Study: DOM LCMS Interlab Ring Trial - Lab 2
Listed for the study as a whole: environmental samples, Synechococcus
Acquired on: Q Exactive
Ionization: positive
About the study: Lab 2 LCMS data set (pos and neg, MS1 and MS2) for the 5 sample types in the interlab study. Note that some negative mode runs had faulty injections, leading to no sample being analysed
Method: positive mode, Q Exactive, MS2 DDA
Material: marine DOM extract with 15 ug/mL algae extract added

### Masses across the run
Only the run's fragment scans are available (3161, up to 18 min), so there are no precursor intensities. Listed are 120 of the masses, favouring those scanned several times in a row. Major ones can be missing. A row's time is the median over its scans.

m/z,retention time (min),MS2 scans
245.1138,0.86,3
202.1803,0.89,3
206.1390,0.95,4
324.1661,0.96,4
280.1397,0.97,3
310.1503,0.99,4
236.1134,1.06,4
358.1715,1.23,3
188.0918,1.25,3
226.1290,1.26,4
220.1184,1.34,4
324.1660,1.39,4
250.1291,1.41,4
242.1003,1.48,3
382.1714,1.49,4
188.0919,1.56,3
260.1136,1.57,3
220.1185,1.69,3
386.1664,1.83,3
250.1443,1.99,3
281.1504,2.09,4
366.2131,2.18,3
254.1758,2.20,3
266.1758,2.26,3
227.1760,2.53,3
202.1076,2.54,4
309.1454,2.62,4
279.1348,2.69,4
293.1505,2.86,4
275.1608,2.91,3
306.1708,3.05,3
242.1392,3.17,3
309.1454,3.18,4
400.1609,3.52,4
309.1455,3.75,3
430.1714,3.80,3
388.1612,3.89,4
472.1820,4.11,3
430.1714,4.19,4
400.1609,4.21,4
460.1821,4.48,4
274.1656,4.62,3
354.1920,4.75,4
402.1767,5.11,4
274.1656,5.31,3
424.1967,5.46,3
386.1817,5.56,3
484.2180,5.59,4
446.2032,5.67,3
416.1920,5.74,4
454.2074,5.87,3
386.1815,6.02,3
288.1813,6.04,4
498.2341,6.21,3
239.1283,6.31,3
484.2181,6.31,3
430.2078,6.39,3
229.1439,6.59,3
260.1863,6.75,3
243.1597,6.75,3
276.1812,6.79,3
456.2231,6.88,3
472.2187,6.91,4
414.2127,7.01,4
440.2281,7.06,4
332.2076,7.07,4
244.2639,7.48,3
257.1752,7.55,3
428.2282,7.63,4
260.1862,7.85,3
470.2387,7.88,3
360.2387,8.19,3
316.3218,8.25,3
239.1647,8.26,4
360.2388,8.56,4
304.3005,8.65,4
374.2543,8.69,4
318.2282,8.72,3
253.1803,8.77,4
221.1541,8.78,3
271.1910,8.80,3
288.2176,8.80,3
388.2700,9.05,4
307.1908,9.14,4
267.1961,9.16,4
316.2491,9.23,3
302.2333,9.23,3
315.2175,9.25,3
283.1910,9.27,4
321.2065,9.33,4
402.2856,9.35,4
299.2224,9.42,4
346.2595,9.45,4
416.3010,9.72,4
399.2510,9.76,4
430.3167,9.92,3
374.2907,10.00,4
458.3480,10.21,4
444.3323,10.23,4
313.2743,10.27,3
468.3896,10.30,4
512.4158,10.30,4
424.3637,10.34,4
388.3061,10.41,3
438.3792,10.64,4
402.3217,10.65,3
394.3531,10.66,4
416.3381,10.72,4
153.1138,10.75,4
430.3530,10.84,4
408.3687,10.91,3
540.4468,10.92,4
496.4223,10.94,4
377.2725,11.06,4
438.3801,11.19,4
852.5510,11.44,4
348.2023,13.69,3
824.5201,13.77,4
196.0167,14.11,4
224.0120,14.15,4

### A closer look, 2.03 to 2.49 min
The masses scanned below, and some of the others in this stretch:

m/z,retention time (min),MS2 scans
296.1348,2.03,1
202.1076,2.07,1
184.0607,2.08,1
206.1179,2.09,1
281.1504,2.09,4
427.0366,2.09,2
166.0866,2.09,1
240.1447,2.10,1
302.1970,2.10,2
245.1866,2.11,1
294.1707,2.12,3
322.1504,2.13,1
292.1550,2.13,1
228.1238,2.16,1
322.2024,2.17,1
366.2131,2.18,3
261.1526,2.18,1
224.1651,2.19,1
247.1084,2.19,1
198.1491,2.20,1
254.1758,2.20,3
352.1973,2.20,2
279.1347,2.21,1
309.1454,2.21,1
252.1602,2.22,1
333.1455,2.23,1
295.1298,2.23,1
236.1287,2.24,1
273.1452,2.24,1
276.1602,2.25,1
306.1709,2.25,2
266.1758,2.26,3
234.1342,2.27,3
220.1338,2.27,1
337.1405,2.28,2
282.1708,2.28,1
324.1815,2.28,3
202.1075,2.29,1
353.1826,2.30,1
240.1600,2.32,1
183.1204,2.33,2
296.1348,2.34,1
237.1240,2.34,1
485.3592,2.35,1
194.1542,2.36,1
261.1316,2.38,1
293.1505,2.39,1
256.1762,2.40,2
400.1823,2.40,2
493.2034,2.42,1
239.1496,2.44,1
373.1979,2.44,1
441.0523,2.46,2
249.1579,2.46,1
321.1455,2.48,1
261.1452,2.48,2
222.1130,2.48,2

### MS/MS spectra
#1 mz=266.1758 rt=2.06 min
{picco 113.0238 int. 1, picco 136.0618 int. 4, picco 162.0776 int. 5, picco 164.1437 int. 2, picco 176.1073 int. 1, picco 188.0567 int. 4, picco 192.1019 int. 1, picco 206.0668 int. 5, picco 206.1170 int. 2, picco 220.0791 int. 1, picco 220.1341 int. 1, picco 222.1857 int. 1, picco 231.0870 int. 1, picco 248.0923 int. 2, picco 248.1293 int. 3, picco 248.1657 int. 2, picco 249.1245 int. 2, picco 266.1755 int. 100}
Best ion formula, uncertain: C15H24NO3+. This scan alone may not settle the call.

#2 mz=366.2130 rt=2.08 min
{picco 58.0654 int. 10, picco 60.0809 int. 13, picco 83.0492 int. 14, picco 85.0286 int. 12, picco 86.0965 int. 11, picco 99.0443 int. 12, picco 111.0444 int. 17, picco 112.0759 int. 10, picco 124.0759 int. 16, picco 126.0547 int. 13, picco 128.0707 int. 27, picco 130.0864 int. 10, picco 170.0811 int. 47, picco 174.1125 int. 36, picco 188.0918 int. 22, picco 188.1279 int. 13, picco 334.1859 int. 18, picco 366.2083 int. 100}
Mass differences fit CH4O to 334.1859. Candidate ion formulas, none certain: C16H32NO8+ 0.87. Assuming C16H32NO8+: fragments: 334.1859 C15H28NO7+, 188.1279 C9H18NO3+, 188.0918 C8H14NO4+, 174.1125 C8H16NO3+, 170.0811 C8H12NO3+, 111.0444 C6H7O2+, 99.0443 C5H7O2+, 85.0286 C4H5O2+, 83.0492 C5H7O+.

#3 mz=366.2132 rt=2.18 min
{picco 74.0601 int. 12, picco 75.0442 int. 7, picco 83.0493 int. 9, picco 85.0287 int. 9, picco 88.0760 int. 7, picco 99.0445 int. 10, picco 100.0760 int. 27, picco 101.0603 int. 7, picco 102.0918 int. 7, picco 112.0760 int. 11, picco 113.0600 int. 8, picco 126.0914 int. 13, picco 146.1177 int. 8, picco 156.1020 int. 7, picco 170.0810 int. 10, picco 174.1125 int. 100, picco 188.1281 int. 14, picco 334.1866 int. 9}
C16H32NO8+; most likely C16H31NO8 as [M+H]+. No structure assigned.
Fragment ions: m/z 334.1866 C15H28NO7+ (loss of CH4O); m/z 188.1281 C9H18NO3+ (loss of C7H14O5); m/z 174.1125 C8H16NO3+ (loss of C8H16O5); m/z 170.0810 C8H12NO3+; m/z 156.1020 C8H14NO2+; m/z 146.1177 C7H16NO2+; m/z 126.0914 C7H12NO+; m/z 113.0600 C6H9O2+; m/z 112.0760 C6H10NO+; m/z 102.0918 C5H12NO+; m/z 101.0603 C5H9O2+; m/z 100.0760 C5H10NO+; m/z 99.0445 C5H7O2+; m/z 88.0760 C4H10NO+; m/z 85.0287 C4H5O2+; m/z 83.0493 C5H7O+; m/z 75.0442 C3H7O2+; m/z 74.0601 C3H8NO+

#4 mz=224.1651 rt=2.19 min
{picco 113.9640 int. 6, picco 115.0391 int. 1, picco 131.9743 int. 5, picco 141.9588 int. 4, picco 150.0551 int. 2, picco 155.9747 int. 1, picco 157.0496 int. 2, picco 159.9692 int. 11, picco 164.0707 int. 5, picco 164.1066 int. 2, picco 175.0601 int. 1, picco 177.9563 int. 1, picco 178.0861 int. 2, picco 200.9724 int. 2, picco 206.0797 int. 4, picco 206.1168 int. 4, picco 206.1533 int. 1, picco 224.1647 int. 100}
Best ion formula, uncertain: C13H22NO2+. This ion alone may not settle the call.

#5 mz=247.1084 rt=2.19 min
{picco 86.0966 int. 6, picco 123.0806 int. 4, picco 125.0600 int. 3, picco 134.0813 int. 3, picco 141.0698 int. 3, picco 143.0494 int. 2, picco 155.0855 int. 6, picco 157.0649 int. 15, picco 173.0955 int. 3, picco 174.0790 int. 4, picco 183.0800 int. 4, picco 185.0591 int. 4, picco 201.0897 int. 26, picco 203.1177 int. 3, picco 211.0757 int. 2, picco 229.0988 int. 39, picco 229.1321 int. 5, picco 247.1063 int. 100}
Mass differences fit H2O to 229.0988. Small ions: 155.0855 C12H11+, 141.0698 C11H9+, 125.0600 C7H9O2+.

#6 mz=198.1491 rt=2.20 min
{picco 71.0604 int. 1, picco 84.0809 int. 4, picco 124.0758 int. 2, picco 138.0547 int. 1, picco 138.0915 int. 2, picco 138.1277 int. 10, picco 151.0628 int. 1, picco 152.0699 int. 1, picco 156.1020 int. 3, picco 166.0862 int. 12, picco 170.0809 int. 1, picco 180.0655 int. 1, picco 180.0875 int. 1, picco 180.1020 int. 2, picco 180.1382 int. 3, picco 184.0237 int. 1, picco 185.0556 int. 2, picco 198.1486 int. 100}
Ion formula C11H20NO2+; adduct and structure open.
Ranked candidates for C11H19NO2 [M+H]+: 1-(cyclopentylamino)cyclopentane-1-carboxylic acid, O=C(O)C1(NC2CCCC2)CCCC1, p=0.10; something else, p=0.90
Fragment ions: m/z 198.1486 C11H20NO2+ (precursor); m/z 180.1382 C11H18NO+ (loss of H2O); m/z 156.1020 C8H14NO2+ (loss of C3H6); m/z 138.1277 C9H16N+ (loss of C2H4O2); m/z 138.0915 C8H12NO+ (loss of C3H8O); m/z 124.0758 C7H10NO+ (loss of C4H10O); m/z 84.0809 C5H10N+ (loss of C6H10O2)

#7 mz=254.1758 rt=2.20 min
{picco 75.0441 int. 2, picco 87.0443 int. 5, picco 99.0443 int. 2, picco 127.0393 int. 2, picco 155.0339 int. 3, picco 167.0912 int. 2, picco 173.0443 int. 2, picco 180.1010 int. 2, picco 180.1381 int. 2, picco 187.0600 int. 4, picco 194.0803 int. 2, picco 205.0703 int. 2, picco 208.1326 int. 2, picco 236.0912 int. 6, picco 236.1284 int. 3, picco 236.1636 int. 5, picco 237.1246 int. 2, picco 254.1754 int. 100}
Best ion formula, uncertain: C14H24NO3+. This scan alone may not settle the call.

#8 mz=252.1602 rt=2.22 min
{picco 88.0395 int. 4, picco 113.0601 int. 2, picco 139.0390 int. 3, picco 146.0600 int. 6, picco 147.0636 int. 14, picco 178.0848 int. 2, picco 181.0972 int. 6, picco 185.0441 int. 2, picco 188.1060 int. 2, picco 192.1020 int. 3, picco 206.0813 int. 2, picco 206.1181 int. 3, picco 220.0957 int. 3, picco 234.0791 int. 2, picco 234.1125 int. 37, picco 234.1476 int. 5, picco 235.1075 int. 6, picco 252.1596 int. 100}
Best ion formula, uncertain: C14H22NO3+. This ion alone may not settle the call.

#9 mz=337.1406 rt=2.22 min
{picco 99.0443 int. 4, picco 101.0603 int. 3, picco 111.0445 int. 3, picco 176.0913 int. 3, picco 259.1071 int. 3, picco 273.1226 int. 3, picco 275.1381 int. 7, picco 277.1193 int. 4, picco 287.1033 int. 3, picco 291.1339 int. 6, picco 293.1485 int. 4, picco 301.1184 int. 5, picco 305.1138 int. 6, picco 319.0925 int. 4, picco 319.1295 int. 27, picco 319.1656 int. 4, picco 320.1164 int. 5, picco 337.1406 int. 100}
C16H21N2O6+; most likely C16H20N2O6 as [M+H]+. No structure assigned.
Fragment ions: m/z 337.1406 C16H21N2O6+ (precursor); m/z 319.1295 C16H19N2O5+ (loss of H2O); m/z 305.1138 C15H17N2O5+ (loss of CH4O); m/z 301.1184 C16H17N2O4+ (loss of 2 H2O); m/z 291.1339 C15H19N2O4+ (loss of CH2O2); m/z 287.1033 C15H15N2O4+; m/z 277.1193 C14H17N2O4+ (loss of C2H4O2); m/z 273.1226 C15H17N2O3+ (loss of CH2O2 + H2O); m/z 259.1071 C14H15N2O3+ (loss of C2H6O3); m/z 176.0913 C7H14NO4+ (loss of C9H7NO2); m/z 111.0445 C6H7O2+; m/z 101.0603 C5H9O2+; m/z 99.0443 C5H7O2+

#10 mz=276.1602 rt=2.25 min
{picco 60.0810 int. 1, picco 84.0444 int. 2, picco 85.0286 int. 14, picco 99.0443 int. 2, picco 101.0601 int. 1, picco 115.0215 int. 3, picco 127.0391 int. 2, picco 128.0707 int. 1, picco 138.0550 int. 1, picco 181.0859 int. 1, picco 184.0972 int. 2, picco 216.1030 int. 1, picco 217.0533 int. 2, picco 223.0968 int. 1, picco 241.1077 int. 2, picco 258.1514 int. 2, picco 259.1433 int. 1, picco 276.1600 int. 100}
C16H22NO3+; most likely C16H21NO3 as [M+H]+. No structure assigned.
Fragment ions: m/z 276.1600 C16H22NO3+ (precursor); m/z 216.1030 C13H14NO2+ (loss of C3H8O); m/z 184.0972 C9H14NO3+ (loss of C7H8); m/z 181.0859 C10H13O3+ (loss of C6H9N); m/z 138.0550 C7H8NO2+ (loss of C9H14O); m/z 128.0707 C6H10NO2+ (loss of C10H12O); m/z 127.0391 C6H7O3+ (loss of C10H15N); m/z 101.0601 C5H9O2+ (loss of C11H13NO); m/z 99.0443 C5H7O2+ (loss of C11H15NO); m/z 85.0286 C4H5O2+ (loss of C12H17NO); m/z 84.0444 C4H6NO+ (loss of C12H16O2); m/z 60.0810 C3H10N+

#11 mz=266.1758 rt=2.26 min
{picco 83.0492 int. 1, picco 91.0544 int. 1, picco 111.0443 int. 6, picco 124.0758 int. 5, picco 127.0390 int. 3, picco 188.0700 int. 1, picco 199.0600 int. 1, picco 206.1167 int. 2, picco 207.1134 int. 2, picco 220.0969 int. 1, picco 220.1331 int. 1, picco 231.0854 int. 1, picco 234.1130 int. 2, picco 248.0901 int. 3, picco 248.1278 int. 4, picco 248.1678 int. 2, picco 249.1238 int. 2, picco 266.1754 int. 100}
Ion formula C15H24NO3+; adduct and structure open. This scan alone may not settle the call.

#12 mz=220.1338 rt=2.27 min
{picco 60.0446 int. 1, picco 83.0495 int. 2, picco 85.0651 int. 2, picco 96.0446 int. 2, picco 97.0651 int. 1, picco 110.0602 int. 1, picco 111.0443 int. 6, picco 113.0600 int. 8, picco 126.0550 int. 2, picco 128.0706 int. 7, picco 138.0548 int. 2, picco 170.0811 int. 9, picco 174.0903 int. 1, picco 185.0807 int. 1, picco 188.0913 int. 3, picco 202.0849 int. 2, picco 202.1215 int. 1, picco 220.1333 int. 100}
C13H18NO2+; most likely C13H17NO2 as [M+H]+. No structure assigned.
Fragment ions: m/z 220.1333 C13H18NO2+ (precursor); m/z 138.0548 C7H8NO2+ (loss of C6H10); m/z 128.0706 C6H10NO2+ (loss of C7H8); m/z 126.0550 C6H8NO2+ (loss of C7H10); m/z 113.0600 C6H9O2+ (loss of C7H9N); m/z 111.0443 C6H7O2+ (loss of C7H11N); m/z 110.0602 C6H8NO+ (loss of C7H10O); m/z 97.0651 C6H9O+ (loss of C7H9NO); m/z 96.0446 C5H6NO+ (loss of C8H12O); m/z 85.0651 C5H9O+ (loss of C8H9NO); m/z 83.0495 C5H7O+ (loss of C8H11NO); m/z 60.0446 C2H6NO+ (loss of C11H12O)

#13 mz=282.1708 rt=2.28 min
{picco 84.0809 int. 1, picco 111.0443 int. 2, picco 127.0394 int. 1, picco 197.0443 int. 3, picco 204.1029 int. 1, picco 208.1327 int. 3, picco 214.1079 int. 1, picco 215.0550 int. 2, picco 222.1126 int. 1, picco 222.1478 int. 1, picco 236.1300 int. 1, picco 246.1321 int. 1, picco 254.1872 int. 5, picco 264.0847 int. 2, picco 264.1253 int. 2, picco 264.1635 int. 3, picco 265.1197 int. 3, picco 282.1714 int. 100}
Best ion formula, uncertain: C15H24NO4+.

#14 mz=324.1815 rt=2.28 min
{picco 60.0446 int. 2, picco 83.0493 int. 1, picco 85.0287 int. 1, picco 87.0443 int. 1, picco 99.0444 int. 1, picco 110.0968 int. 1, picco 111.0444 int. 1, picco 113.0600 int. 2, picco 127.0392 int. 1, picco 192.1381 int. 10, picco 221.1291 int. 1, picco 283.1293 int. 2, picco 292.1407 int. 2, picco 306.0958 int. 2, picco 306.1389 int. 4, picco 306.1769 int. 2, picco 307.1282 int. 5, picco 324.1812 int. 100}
Best ion formula, uncertain: C17H26NO5+. This ion alone may not settle the call.
Fragment ions: m/z 324.1812 C17H26NO5+ (precursor); m/z 192.1381 C12H18NO+ (loss of C5H8O4); m/z 127.0392 C6H7O3+ (loss of C11H19NO2); m/z 113.0600 C6H9O2+; m/z 111.0444 C6H7O2+; m/z 110.0968 C7H12N+; m/z 99.0444 C5H7O2+; m/z 87.0443 C4H7O2+; m/z 85.0287 C4H5O2+; m/z 83.0493 C5H7O+; m/z 60.0446 C2H6NO+

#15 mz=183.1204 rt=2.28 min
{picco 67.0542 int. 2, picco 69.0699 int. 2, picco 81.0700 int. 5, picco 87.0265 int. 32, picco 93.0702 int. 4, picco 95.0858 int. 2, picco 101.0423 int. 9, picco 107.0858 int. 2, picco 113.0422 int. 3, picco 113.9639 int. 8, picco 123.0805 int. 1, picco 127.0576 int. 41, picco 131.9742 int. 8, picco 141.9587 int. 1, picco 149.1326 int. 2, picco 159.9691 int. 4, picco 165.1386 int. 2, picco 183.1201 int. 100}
Best ion formula, uncertain: C11H19S+.
Fragment ions: m/z 183.1201 C11H19S+ (precursor); m/z 149.1326 C11H17+ (loss of H2S); m/z 127.0576 C7H11S+ (loss of C4H8); m/z 113.0422 C6H9S+ (loss of C5H10); m/z 107.0858 C8H11+ (loss of C3H8S); m/z 101.0423 C5H9S+ (loss of C6H10); m/z 95.0858 C7H11+ (loss of C4H8S); m/z 93.0702 C7H9+ (loss of C4H10S); m/z 87.0265 C4H7S+ (loss of C7H12); m/z 81.0700 C6H9+ (loss of C5H10S); m/z 67.0542 C5H7+ (loss of C6H12S)

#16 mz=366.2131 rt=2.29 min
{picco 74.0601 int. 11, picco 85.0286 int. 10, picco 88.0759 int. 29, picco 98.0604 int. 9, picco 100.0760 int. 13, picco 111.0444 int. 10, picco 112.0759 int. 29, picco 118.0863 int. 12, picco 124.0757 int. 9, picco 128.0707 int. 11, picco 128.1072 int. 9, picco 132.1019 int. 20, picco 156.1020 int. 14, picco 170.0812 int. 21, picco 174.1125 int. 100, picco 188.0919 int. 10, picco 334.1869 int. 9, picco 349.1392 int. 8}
Tentatively COC1C(C)OC(OC2C(C)OC(O)C(O)C2N(C)C)C(OC)C1O or a related isomer (C16H31NO8, [M+H]+).
Fragment ions: m/z 334.1869 C15H28NO7+ (loss of CH4O); m/z 188.0919 C8H14NO4+ (loss of C8H18O4); m/z 174.1125 C8H16NO3+ (loss of C8H16O5); m/z 170.0812 C8H12NO3+; m/z 156.1020 C8H14NO2+; m/z 132.1019 C6H14NO2+; m/z 128.1072 C7H14NO+; m/z 128.0707 C6H10NO2+; m/z 124.0757 C7H10NO+; m/z 118.0863 C5H12NO2+; m/z 112.0759 C6H10NO+; m/z 111.0444 C6H7O2+; m/z 100.0760 C5H10NO+; m/z 98.0604 C5H8NO+; m/z 88.0759 C4H10NO+; m/z 85.0286 C4H5O2+; m/z 74.0601 C3H8NO+

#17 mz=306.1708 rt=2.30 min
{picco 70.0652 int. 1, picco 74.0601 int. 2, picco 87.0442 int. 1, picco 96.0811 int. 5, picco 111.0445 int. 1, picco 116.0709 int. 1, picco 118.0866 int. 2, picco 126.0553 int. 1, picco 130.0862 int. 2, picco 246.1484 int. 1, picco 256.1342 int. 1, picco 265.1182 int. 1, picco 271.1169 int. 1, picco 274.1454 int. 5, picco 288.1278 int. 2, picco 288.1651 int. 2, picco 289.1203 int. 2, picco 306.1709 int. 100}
C17H24NO4+; most likely C17H23NO4 as [M+H]+. No structure assigned.
Ranked candidates for C17H23NO4 [M+H]+: COC1CC=C2CCN3CCCC4(O)COC(=O)C=C4C23C1, p=0.21; COC1CC=C2CCN3CCCC4(CO)OC(=O)C=C4C23C1, p=0.06; something else, p=0.73
Fragment ions: m/z 306.1709 C17H24NO4+ (precursor); m/z 256.1342 C16H18NO2+; m/z 246.1484 C15H20NO2+ (loss of C2H4O2); m/z 130.0862 C6H12NO2+ (loss of C11H12O2); m/z 126.0553 C6H8NO2+ (loss of C11H16O2); m/z 118.0866 C5H12NO2+ (loss of C12H12O2); m/z 116.0709 C5H10NO2+ (loss of C12H14O2); m/z 111.0445 C6H7O2+ (loss of C11H17NO2); m/z 96.0811 C6H10N+; m/z 87.0442 C4H7O2+; m/z 74.0601 C3H8NO+; m/z 70.0652 C4H8N+

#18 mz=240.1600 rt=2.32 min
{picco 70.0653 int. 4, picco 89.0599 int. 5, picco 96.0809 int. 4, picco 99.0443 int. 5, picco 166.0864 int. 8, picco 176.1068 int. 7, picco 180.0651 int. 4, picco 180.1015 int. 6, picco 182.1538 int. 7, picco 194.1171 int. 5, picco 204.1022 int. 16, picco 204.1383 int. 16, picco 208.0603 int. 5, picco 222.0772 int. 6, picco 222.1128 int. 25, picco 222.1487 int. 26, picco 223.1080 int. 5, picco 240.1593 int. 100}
C13H22NO3+; most likely C13H21NO3 as [M+H]+. No structure assigned.
Fragment ions: m/z 240.1593 C13H22NO3+ (precursor); m/z 222.1487 C13H20NO2+ (loss of H2O); m/z 204.1383 C13H18NO+ (loss of 2 H2O); m/z 194.1171 C11H16NO2+ (loss of C2H6O); m/z 182.1538 C11H20NO+ (loss of C2H2O2); m/z 180.1015 C10H14NO2+ (loss of C3H8O); m/z 176.1068 C11H14NO+; m/z 166.0864 C9H12NO2+ (loss of C4H10O); m/z 99.0443 C5H7O2+ (loss of C8H15NO); m/z 96.0809 C6H10N+ (loss of C7H12O3); m/z 70.0653 C4H8N+ (loss of C9H14O3)

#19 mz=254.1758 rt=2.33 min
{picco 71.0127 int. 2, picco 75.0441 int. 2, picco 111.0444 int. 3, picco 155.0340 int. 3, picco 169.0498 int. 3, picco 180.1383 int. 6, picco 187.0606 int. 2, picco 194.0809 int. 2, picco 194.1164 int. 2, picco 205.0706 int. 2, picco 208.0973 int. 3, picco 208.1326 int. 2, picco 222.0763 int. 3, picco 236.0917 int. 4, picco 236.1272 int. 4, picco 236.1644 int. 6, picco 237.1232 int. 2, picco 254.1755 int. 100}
Mass differences fit H2O to 236.1644, C2H6O to 208.1326. Small ions: 111.0444 C6H7O2+, 75.0441 C3H7O2+, 71.0127 C3H3O2+.

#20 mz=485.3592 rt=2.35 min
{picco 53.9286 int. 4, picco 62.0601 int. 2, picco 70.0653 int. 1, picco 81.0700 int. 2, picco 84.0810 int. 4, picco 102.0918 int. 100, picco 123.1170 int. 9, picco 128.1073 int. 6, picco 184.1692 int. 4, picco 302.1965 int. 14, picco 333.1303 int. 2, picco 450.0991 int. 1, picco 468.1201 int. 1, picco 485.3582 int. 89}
[M+H]+ of C26H48N2O6, probably CC1(C)CC(OC(=O)CCC(=O)OC2CC(C)(C)N(CCO)C(C)(C)C2)CC(C)(C)N1CCO. Likely class: Piperidines.
Ranked candidates for C26H48N2O6 [M+H]+: CC1(C)CC(OC(=O)CCC(=O)OC2CC(C)(C)N(CCO)C(C)(C)C2)CC(C)(C)N1CCO, p=0.72; CCON1C(C)(C)CC(OC(=O)CCC(=O)OC2CC(C)(C)N(OCC)C(C)(C)C2)CC1(C)C, p=0.04; something else, p=0.24
Fragment ions: m/z 485.3582 C26H49N2O6+ (precursor); m/z 302.1965 C15H28NO5+ (piece *OC(=O)CCC(=O)OC1CC(C)(C)N(CCO)C(C)(C)C1); m/z 184.1692 C11H22NO+ (piece *C1CC(C)(C)N(CCO)C(C)(C)C1); m/z 128.1073 C7H14NO+; m/z 123.1170 C9H15+; m/z 102.0918 C5H12NO+

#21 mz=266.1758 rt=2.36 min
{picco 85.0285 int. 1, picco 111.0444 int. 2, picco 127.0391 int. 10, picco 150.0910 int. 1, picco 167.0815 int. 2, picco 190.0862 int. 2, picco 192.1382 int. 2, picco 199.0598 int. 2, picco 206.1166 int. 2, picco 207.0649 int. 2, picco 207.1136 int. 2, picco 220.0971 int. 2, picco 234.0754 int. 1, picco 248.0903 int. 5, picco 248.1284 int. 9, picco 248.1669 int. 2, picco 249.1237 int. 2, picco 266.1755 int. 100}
Best ion formula, uncertain: C15H24NO3+.

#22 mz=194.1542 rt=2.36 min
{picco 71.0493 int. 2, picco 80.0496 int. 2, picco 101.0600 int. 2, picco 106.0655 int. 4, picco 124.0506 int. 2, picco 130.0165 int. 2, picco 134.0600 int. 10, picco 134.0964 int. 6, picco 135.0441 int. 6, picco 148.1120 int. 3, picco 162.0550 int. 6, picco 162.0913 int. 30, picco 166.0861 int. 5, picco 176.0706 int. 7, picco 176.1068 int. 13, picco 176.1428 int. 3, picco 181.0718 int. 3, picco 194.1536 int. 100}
C12H20NO+; most likely C12H19NO as [M+H]+. No structure assigned.

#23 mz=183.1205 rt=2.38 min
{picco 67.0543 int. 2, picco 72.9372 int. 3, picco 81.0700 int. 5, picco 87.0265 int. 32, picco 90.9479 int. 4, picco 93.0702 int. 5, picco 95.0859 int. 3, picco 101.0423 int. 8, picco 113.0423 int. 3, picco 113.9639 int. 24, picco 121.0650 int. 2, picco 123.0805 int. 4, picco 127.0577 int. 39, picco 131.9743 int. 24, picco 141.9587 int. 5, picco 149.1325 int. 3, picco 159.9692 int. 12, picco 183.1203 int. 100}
Best ion formula, uncertain: C11H19S+.
Fragment ions: m/z 183.1203 C11H19S+ (precursor); m/z 149.1325 C11H17+ (loss of H2S); m/z 127.0577 C7H11S+ (loss of C4H8); m/z 113.0423 C6H9S+ (loss of C5H10); m/z 101.0423 C5H9S+ (loss of C6H10); m/z 95.0859 C7H11+ (loss of C4H8S); m/z 93.0702 C7H9+ (loss of C4H10S); m/z 87.0265 C4H7S+ (loss of C7H12); m/z 81.0700 C6H9+ (loss of C5H10S); m/z 67.0543 C5H7+ (loss of C6H12S)

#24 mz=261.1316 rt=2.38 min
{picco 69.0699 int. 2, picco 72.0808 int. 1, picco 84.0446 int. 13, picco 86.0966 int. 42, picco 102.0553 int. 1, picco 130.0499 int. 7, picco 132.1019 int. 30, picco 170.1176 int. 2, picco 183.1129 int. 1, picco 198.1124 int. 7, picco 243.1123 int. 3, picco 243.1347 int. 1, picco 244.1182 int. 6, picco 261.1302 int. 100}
Small ions: 132.1019 C6H14NO2+, 86.0966 C5H12N+, 84.0446 C4H6NO+.

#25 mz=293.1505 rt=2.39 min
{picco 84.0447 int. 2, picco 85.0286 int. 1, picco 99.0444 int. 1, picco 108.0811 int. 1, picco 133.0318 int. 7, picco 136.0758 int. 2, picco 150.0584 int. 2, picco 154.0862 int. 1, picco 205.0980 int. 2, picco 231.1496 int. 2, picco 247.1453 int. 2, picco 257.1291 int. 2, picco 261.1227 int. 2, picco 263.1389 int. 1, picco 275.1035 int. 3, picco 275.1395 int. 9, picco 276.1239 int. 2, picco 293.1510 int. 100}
C15H21N2O4+; most likely C15H20N2O4 as [M+H]+. No structure assigned.
Fragment ions: m/z 293.1510 C15H21N2O4+ (precursor); m/z 276.1239 C15H18NO4+ (loss of NH3); m/z 275.1395 C15H19N2O3+ (loss of H2O); m/z 263.1389 C14H19N2O3+ (loss of CH2O); m/z 261.1227 C14H17N2O3+ (loss of CH4O); m/z 257.1291 C15H17N2O2+ (loss of 2 H2O); m/z 247.1453 C14H19N2O2+ (loss of CH2O2); m/z 231.1496 C14H19N2O+ (loss of CH2O3); m/z 205.0980 C11H13N2O2+ (loss of C4H8O2); m/z 154.0862 C8H12NO2+ (loss of C7H9NO2); m/z 136.0758 C8H10NO+ (loss of C7H11NO3); m/z 108.0811 C7H10N+ (loss of C8H11NO4); m/z 99.0444 C5H7O2+ (loss of C10H14N2O2); m/z 85.0286 C4H5O2+; m/z 84.0447 C4H6NO+

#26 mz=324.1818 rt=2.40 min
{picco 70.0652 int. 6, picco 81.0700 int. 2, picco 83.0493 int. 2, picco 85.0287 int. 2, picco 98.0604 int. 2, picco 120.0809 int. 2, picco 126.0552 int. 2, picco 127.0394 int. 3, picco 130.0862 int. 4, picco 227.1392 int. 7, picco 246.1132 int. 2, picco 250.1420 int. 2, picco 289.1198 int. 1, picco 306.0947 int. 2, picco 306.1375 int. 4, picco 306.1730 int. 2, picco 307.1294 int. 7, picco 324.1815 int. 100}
Ion formula C17H26NO5+; adduct and structure open. This ion alone may not settle the call.
Fragment ions: m/z 324.1815 C17H26NO5+ (precursor); m/z 246.1132 C14H16NO3+; m/z 130.0862 C6H12NO2+ (loss of C11H14O3); m/z 127.0394 C6H7O3+ (loss of C11H19NO2); m/z 126.0552 C6H8NO2+ (loss of C11H18O3); m/z 120.0809 C8H10N+; m/z 98.0604 C5H8NO+; m/z 85.0287 C4H5O2+; m/z 83.0493 C5H7O+; m/z 81.0700 C6H9+; m/z 70.0652 C4H8N+

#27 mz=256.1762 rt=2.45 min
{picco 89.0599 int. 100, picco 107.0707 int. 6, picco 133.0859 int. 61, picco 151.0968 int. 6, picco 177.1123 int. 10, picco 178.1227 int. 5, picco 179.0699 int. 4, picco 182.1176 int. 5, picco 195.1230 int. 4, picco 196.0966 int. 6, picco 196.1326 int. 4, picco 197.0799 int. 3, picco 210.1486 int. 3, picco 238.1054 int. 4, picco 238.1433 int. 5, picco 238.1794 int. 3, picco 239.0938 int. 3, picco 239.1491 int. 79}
[M+NH4]+ of C10H22O6, probably pentaethylene glycol, OCCOCCOCCOCCOCCO. Likely class: Organooxygen compounds.
Ranked candidates for C10H22O6 [M+NH4]+: pentaethylene glycol, OCCOCCOCCOCCOCCO, p=0.90; something else, p=0.10
Fragment ions: m/z 239.1491 C10H23O6+ (loss of NH3); m/z 177.1123 C8H17O4+ (piece *CCOCCOCCOCCO); m/z 151.0968 C6H15O4+ (piece *OCCOCCOCCO); m/z 133.0859 C6H13O3+ (piece *CCOCCOCCO); m/z 107.0707 C4H11O3+ (piece *OCCOCCO); m/z 89.0599 C4H9O2+ (piece *CCOCCO)

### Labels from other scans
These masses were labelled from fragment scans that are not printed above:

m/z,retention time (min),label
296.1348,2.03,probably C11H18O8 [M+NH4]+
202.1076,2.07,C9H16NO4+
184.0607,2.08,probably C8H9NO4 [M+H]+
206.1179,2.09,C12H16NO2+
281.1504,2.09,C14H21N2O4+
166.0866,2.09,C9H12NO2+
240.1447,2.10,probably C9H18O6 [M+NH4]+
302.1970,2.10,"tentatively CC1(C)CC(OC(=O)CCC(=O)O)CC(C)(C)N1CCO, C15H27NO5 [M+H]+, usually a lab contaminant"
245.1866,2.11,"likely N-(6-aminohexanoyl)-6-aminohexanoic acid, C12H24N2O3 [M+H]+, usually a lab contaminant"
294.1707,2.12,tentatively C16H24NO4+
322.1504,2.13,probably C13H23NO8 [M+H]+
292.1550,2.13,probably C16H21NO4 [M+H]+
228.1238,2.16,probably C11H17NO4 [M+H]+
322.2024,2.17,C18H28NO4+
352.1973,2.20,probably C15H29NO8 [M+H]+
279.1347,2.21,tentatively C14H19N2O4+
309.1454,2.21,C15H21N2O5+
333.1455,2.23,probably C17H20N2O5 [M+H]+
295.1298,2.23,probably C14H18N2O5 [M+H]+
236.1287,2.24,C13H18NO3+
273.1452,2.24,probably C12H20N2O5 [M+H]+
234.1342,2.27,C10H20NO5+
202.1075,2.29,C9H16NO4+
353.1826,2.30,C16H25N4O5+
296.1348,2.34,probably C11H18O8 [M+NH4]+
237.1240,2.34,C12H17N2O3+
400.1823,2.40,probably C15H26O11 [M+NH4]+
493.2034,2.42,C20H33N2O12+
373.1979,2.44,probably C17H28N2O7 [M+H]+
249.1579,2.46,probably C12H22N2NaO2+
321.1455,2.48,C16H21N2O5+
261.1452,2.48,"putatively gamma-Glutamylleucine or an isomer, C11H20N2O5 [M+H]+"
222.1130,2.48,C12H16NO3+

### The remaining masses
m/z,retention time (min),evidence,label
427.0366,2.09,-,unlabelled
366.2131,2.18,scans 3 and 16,"tentatively COC1C(C)OC(OC2C(C)OC(O)C(O)C2N(C)C)C(OC)C1O or an isomer, C16H31NO8 [M+H]+"
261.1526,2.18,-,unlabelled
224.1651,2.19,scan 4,tentatively C13H22NO2+
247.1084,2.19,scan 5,unlabelled
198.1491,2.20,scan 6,C11H20NO2+
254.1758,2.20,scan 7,tentatively C14H24NO3+
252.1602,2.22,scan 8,tentatively C14H22NO3+
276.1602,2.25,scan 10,probably C16H21NO3 [M+H]+
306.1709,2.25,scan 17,probably C17H23NO4 [M+H]+
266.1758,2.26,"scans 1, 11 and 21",tentatively C15H24NO3+
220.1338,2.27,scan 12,probably C13H17NO2 [M+H]+
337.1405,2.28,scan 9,probably C16H20N2O6 [M+H]+
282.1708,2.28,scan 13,tentatively C15H24NO4+
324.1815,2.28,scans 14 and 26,tentatively C17H26NO5+
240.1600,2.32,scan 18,probably C13H21NO3 [M+H]+
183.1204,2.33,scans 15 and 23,tentatively C11H19S+
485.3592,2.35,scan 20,"likely CC1(C)CC(OC(=O)CCC(=O)OC2CC(C)(C)N(CCO)C(C)(C)C2)CC(C)(C)N1CCO, C26H48N2O6 [M+H]+, usually a lab contaminant"
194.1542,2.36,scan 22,probably C12H19NO [M+H]+
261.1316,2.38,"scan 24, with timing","probably [M+Na]+ of the molecule that gives 256.1762 (likely pentaethylene glycol), usually a lab contaminant"
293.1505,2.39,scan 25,probably C15H20N2O4 [M+H]+
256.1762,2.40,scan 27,"likely pentaethylene glycol, C10H22O6 [M+NH4]+, usually a lab contaminant"
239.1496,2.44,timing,"probably [M+H]+ of the molecule that gives 256.1762 (likely pentaethylene glycol), usually a lab contaminant"
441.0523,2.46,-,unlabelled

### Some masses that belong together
- At 2.40 min, 3 masses probably come from one molecule, likely pentaethylene glycol (C10H22O6), usually a lab contaminant: 256.1762 [M+NH4]+, 239.1496 [M+H]+ and 261.1316 [M+Na]+.